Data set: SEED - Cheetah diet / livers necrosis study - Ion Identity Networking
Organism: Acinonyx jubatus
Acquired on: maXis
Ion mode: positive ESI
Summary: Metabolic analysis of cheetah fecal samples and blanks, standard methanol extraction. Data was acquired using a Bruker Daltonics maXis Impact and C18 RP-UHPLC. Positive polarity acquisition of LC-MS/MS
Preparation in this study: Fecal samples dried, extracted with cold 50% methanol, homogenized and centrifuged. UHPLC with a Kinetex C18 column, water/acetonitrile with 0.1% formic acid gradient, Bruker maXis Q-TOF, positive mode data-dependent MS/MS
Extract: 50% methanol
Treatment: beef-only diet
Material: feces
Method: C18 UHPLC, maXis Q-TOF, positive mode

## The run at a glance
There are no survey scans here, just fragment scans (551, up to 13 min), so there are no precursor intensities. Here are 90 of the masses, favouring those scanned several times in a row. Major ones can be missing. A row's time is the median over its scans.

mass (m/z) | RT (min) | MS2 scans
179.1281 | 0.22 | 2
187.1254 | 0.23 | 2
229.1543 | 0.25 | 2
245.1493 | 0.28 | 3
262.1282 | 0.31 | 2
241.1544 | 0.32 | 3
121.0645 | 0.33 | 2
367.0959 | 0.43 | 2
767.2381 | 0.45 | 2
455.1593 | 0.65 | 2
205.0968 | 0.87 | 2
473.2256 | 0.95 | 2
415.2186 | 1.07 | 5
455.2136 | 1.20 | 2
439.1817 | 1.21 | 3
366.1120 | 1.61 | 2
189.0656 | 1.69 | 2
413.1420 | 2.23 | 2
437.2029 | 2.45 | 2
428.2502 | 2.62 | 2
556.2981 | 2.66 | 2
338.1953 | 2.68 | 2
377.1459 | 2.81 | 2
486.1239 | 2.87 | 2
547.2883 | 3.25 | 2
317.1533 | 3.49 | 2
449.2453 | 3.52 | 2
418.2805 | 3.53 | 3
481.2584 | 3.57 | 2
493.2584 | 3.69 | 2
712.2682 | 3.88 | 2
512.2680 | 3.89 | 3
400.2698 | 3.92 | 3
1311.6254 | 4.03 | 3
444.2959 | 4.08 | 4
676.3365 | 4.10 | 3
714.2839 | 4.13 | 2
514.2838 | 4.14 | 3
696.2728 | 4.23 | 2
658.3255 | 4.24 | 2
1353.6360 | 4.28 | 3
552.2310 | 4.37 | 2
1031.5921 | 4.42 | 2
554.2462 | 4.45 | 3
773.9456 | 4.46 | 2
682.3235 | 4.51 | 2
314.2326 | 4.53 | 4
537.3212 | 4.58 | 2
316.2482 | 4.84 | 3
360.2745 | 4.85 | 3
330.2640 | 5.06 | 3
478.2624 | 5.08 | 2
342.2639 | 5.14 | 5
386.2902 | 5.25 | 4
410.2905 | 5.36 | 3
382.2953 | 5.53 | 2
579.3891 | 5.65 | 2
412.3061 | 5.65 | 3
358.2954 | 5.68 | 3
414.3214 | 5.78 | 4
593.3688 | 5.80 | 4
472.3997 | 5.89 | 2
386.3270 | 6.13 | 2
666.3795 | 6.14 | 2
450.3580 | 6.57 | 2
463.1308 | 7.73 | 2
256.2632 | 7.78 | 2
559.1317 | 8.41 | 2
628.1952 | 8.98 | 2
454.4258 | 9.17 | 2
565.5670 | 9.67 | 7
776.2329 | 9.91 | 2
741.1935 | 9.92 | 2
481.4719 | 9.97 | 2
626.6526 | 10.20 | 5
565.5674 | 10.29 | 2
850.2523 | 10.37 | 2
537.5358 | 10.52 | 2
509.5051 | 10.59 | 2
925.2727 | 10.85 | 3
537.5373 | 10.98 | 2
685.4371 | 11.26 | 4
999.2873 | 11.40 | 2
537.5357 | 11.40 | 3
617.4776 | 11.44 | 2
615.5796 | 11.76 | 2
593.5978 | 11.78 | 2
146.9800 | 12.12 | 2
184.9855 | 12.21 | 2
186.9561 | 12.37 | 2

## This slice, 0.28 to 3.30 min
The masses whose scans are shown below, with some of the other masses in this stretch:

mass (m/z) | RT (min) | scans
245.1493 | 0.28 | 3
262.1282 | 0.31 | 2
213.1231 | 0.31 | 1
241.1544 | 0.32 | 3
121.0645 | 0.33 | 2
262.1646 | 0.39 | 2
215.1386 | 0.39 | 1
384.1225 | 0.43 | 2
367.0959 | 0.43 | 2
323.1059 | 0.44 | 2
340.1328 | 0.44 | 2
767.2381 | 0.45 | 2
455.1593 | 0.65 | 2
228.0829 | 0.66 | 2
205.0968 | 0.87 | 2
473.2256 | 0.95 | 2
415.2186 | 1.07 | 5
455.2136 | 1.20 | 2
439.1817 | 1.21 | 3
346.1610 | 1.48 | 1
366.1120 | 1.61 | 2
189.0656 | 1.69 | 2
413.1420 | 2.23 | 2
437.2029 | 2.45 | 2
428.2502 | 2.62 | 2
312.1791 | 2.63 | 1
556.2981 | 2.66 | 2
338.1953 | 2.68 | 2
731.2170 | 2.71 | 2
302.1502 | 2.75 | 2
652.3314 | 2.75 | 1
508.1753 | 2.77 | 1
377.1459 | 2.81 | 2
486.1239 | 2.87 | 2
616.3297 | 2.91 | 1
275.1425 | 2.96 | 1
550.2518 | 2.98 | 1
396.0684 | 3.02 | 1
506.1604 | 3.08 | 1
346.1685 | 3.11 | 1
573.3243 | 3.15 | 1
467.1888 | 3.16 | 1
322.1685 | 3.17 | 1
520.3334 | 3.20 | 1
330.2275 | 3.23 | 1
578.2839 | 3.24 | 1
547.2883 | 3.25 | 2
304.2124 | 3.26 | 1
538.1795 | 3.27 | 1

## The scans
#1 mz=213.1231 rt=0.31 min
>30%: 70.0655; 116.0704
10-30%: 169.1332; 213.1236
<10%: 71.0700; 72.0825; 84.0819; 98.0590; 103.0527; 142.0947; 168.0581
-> Mass differences fit CO2 to 169.1332. Likely Pro-Pro, O=C(O)C1CCCN1C(=O)C1CCCN1 or a close isomer (C10H16N2O3, [M+H]+). (p = 0.72) Likely class: Carboxylic acids and derivatives.

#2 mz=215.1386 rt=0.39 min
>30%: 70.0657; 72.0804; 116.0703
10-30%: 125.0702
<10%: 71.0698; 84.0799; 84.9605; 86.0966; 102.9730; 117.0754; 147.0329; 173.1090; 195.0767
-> C10H19N2O3+; most likely C10H18N2O3 as [M+H]+. No structure assigned. (p = 0.99) Likely class: Carboxylic acids and derivatives.

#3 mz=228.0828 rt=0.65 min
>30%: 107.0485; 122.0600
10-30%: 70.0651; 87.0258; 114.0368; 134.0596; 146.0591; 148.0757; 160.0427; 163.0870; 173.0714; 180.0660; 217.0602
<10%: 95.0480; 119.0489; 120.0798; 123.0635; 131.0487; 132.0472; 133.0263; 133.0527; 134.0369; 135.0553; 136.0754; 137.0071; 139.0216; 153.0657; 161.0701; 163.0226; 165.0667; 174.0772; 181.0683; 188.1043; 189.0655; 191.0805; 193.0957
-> By mass alone: 70.0651 C4H8N+.

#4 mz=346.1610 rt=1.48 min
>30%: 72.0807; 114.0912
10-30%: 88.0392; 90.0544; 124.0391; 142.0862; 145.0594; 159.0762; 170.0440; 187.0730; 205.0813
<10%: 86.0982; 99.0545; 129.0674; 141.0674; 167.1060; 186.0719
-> C14H24N3O7+; most likely C14H23N3O7 as [M+H]+. No structure assigned. (p = 1.00). Likely class: Polypeptides.
Chance of each structure for C14H23N3O7 [M+H]+:
  22% CC(=O)NC(C(=O)NC(CC(=O)O)C(=O)NC(C)C(=O)O)C(C)C (in silico)
  3% CC(=O)NC(C(=O)NC(C)C(=O)NC(CC(=O)O)C(=O)O)C(C)C
  75% something else

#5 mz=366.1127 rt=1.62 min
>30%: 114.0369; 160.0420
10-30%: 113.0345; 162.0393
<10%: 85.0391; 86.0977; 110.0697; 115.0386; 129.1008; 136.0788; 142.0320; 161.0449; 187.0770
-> C16H20N3O5S+; most likely C16H19N3O5S as [M+H]+. No structure assigned. (p = 0.96). Likely class: Peptidomimetics.
Chance of each structure for C16H19N3O5S [M+H]+:
  18% amoxicillin diketopiperazine, CC1(C)SC(C2NC(=O)C(c3ccc(O)cc3)NC2=O)NC1C(=O)O
  82% something else

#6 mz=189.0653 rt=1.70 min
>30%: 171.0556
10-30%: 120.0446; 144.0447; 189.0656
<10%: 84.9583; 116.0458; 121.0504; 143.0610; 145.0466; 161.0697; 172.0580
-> Peaks explained: 171.0556 C10H7N2O+, 144.0447 C9H6NO+, 143.0610 C9H7N2+, 120.0446 C7H6NO+. C10H9N2O2+; most likely C10H8N2O2 as [M+H]+. No structure assigned. (p = 0.92)

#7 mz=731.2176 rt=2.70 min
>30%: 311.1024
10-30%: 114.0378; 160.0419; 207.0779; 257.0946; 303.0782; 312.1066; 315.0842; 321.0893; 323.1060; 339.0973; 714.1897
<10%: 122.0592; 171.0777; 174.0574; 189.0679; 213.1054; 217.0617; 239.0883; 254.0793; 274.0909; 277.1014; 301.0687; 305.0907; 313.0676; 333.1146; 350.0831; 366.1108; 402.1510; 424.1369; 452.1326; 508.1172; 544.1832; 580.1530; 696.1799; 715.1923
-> Mass differences fit NH3 to 714.1897. Fragments: 160.0419 C6H10NO2S+, 114.0378 C5H8NS+. C32H39N6O10S2+; most likely C32H38N6O10S2 as [M+H]+. No structure assigned. (p = 0.88). Likely class: Peptidomimetics.
Chance of each structure for C32H38N6O10S2 [M+H]+:
  44% CC1(C)SC(C(NC(=O)C(N)c2ccc(O)cc2)C(=O)NC(C(=O)NC2C(=O)N3C2SC(C)(C)C3C(=O)O)c2ccc(O)cc2)NC1C(=O)O
  56% something else

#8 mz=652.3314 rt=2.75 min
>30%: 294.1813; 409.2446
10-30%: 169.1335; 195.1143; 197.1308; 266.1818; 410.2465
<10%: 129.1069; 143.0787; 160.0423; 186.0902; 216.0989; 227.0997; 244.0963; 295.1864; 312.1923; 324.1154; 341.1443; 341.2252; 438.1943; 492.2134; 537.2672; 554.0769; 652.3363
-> Fragment formulas: 324.1154 C9H18N5O8+, 294.1813 C15H24N3O3+, 266.1818 C9H24N5O4+, 169.1335 C9H17N2O+. C29H46N7O10+; most likely C29H45N7O10 as [M+H]+. No structure assigned. (p = 0.96) Likely class: Polypeptides.

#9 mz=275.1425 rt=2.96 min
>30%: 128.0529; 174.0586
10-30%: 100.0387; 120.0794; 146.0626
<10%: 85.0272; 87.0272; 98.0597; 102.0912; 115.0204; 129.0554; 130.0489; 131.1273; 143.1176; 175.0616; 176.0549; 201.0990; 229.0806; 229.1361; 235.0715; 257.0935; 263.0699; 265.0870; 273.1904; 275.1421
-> Tentative composition C12H23N2O3S+. (p = 0.61)

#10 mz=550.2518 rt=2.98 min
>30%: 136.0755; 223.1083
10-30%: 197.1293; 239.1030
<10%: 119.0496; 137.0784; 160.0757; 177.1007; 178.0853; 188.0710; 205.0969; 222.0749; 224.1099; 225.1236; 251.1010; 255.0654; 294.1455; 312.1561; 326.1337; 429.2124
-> C25H36N5O9+; most likely C25H35N5O9 as [M+H]+. No structure assigned. (p = 0.98). Likely class: Polypeptides.
Chance of each structure for C25H35N5O9 [M+H]+:
  12% CC(C)CC(NC(=O)C1CCC(=O)N1)C(=O)NC(CO)C(=O)NC(Cc1ccc(O)cc1)C(=O)NCC(=O)O (in silico)
  4% CCC(C)C(NC(=O)C1CCC(=O)N1)C(=O)NC(CO)C(=O)NC(Cc1ccc(O)cc1)C(=O)NCC(=O)O (in silico)
  84% something else

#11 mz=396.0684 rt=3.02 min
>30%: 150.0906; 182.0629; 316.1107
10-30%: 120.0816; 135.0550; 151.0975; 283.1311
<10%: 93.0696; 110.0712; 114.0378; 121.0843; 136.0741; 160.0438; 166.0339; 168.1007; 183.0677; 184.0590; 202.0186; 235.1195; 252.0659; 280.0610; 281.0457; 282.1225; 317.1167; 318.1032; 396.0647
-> Fragments: 316.1107 C16H18N3O2S+, 182.0629 C9H12NOS+, 150.0906 C9H12NO+, 120.0816 C8H10N+. C16H18N3O5S2+; most likely C16H17N3O5S2 as [M+H]+. No structure assigned. (p = 0.96).
Chance of each structure for C16H17N3O5S2 [M+H]+:
  22% COc1c(C)cnc(CSc2nc3ccc(OS(=O)(=O)O)cc3[nH]2)c1C (in silico)
  78% something else

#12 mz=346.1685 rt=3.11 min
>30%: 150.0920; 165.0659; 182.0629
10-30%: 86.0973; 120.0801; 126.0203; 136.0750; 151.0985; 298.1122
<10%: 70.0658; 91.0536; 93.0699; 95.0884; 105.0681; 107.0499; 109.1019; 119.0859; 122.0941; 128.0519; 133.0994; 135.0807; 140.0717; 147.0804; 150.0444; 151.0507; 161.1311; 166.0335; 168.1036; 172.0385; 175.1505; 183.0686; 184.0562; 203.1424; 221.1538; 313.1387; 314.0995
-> By mass alone: 135.0807 C9H11O+, 120.0801 C8H10N+, 119.0859 C9H11+, 91.0536 C7H7+. Often a marker: 120.0801 (phenylalanine immonium); isomers are possible.

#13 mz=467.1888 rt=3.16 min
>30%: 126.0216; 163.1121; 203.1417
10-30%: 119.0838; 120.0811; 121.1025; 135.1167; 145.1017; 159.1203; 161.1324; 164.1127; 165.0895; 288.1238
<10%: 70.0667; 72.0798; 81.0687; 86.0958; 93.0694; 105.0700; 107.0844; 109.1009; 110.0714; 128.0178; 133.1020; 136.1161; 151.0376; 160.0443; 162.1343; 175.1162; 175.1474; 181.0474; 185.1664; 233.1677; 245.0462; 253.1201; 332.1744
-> By mass alone: 163.1121 C11H15O+, 161.1324 C12H17+, 145.1017 C11H13+, 135.1167 C10H15+, 120.0811 C8H10N+.

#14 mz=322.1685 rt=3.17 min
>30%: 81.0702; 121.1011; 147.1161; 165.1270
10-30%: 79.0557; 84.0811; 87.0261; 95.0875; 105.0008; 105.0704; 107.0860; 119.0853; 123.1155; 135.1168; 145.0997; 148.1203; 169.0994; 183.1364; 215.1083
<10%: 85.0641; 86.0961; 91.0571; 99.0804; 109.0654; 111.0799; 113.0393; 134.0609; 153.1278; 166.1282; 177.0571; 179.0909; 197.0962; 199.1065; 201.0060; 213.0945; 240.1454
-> C14H28NO5S+; most likely C14H27NO5S as [M+H]+. No structure assigned. (p = 0.93) Likely class: Carboxylic acids and derivatives.

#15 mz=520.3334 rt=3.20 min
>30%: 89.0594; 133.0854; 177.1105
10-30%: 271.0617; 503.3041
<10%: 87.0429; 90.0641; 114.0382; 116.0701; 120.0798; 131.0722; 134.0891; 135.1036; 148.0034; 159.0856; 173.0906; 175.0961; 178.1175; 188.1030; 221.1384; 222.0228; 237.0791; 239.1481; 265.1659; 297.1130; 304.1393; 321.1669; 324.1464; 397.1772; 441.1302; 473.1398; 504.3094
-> undecaethylene glycol, OCCOCCOCCOCCOCCOCCOCCOCCOCCOCCOCCO; C22H46O12, [M+NH4]+. No standard was run. (p = 0.93). Likely class: Organooxygen compounds.
Chance of each structure for C22H46O12 [M+NH4]+:
  93% undecaethylene glycol, OCCOCCOCCOCCOCCOCCOCCOCCOCCOCCOCCO
  7% something else

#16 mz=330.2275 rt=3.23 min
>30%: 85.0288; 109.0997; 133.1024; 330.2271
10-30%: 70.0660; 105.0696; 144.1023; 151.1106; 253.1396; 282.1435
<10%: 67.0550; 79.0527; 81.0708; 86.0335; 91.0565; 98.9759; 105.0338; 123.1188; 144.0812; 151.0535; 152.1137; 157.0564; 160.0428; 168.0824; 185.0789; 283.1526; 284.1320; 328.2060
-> [M+H]+ of CAR 10:1;O, C17H31NO5 (rule-based lipid annotation). The places of the oxygens and of any double bond are not determined.

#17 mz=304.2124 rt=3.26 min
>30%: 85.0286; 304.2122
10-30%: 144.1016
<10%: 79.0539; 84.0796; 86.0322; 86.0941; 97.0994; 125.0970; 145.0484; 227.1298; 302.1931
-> Fragment formulas: 145.0484 C6H9O4+, 144.1016 C7H14NO2+, 85.0286 C4H5O2+. Fragments are those of a acylcarnitine. Mass fits CAR 8:0;O, C15H29NO5, as [M+H]+.

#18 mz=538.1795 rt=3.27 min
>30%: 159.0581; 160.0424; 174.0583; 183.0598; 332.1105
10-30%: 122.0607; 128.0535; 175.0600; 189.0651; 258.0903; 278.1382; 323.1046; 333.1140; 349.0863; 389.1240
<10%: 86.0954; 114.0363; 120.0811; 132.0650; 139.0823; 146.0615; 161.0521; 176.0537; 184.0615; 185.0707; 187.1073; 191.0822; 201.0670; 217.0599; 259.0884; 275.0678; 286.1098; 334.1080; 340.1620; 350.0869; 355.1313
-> Peaks explained: 174.0583 C7H12NO2S+, 160.0424 C6H10NO2S+, 159.0581 C6H11N2OS+. C23H32N5O6S2+; most likely C23H31N5O6S2 as [M+H]+. No structure assigned. (p = 0.91).
Chance of each structure for C23H31N5O6S2 [M+H]+:
  23% CC1(C)SC(CNC(=O)C2N3C(=O)C(NC(=O)C(N)c4ccc(O)cc4)C3SC2(C)C)NC1C(=O)O (in silico)
  77% something else

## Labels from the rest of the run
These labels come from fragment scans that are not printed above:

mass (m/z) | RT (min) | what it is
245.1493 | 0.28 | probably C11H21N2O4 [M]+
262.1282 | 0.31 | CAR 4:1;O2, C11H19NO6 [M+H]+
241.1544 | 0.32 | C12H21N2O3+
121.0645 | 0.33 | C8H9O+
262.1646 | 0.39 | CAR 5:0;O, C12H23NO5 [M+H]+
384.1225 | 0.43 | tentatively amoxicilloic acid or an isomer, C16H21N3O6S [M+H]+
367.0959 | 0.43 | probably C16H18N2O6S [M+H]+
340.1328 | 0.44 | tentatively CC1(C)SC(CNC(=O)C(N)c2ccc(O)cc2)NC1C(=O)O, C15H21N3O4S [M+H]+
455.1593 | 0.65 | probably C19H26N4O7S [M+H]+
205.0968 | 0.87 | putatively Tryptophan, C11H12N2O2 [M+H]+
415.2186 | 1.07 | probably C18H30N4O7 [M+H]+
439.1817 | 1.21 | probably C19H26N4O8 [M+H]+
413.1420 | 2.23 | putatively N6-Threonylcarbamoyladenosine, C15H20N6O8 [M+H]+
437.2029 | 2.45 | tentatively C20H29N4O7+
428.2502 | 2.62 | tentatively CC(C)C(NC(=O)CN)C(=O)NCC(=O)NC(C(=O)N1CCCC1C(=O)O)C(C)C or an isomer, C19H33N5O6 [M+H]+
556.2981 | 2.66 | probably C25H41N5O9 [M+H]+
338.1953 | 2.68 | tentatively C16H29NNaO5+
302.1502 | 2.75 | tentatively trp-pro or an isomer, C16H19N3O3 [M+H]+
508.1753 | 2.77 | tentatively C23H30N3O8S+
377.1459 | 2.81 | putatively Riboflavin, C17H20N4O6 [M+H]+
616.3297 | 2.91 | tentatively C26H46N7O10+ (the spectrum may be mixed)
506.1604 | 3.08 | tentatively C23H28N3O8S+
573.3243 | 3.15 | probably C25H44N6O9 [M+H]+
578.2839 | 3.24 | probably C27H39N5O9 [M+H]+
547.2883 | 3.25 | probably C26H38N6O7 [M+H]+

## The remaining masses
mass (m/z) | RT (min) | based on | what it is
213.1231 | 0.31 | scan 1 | likely Pro-Pro or an isomer, C10H16N2O3 [M+H]+
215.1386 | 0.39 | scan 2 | probably C10H18N2O3 [M+H]+
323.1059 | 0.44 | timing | probably [M+H-NH3]+ of the molecule that gives 340.1328 (tentatively CC1(C)SC(CNC(=O)C(N)c2ccc(O)cc2)NC1C(=O)O)
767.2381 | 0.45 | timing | probably [2M+H]+ of the molecule that gives 384.1225 (tentatively amoxicilloic acid or an isomer)
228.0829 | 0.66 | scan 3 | unknown
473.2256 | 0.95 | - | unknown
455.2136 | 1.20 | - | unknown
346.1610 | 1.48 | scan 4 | probably C14H23N3O7 [M+H]+
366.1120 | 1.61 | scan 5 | probably C16H19N3O5S [M+H]+
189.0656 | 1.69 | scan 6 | probably C10H8N2O2 [M+H]+
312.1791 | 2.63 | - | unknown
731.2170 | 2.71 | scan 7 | probably C32H38N6O10S2 [M+H]+
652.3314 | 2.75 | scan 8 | probably C29H45N7O10 [M+H]+
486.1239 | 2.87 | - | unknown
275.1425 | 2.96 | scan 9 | tentatively C12H23N2O3S+
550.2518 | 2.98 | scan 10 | probably C25H35N5O9 [M+H]+
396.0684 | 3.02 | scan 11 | probably C16H17N3O5S2 [M+H]+
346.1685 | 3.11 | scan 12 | unknown
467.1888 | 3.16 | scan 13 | unknown
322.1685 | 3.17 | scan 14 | probably C14H27NO5S [M+H]+
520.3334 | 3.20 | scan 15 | undecaethylene glycol, C22H46O12 [M+NH4]+, usually a lab contaminant
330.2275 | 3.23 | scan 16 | CAR 10:1;O, C17H31NO5 [M+H]+
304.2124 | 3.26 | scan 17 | CAR 8:0;O, C15H29NO5 [M+H]+
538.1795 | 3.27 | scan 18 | probably C23H31N5O6S2 [M+H]+

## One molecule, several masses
- At 0.43 min, 2 masses probably come from one molecule, tentatively amoxicilloic acid or an isomer (C16H21N3O6S): 384.1225 [M+H]+ and 767.2381 [2M+H]+.
- At 0.44 min, 2 masses probably come from one molecule, tentatively CC1(C)SC(CNC(=O)C(N)c2ccc(O)cc2)NC1C(=O)O (C15H21N3O4S): 340.1328 [M+H]+ and 323.1059 [M+H-NH3]+.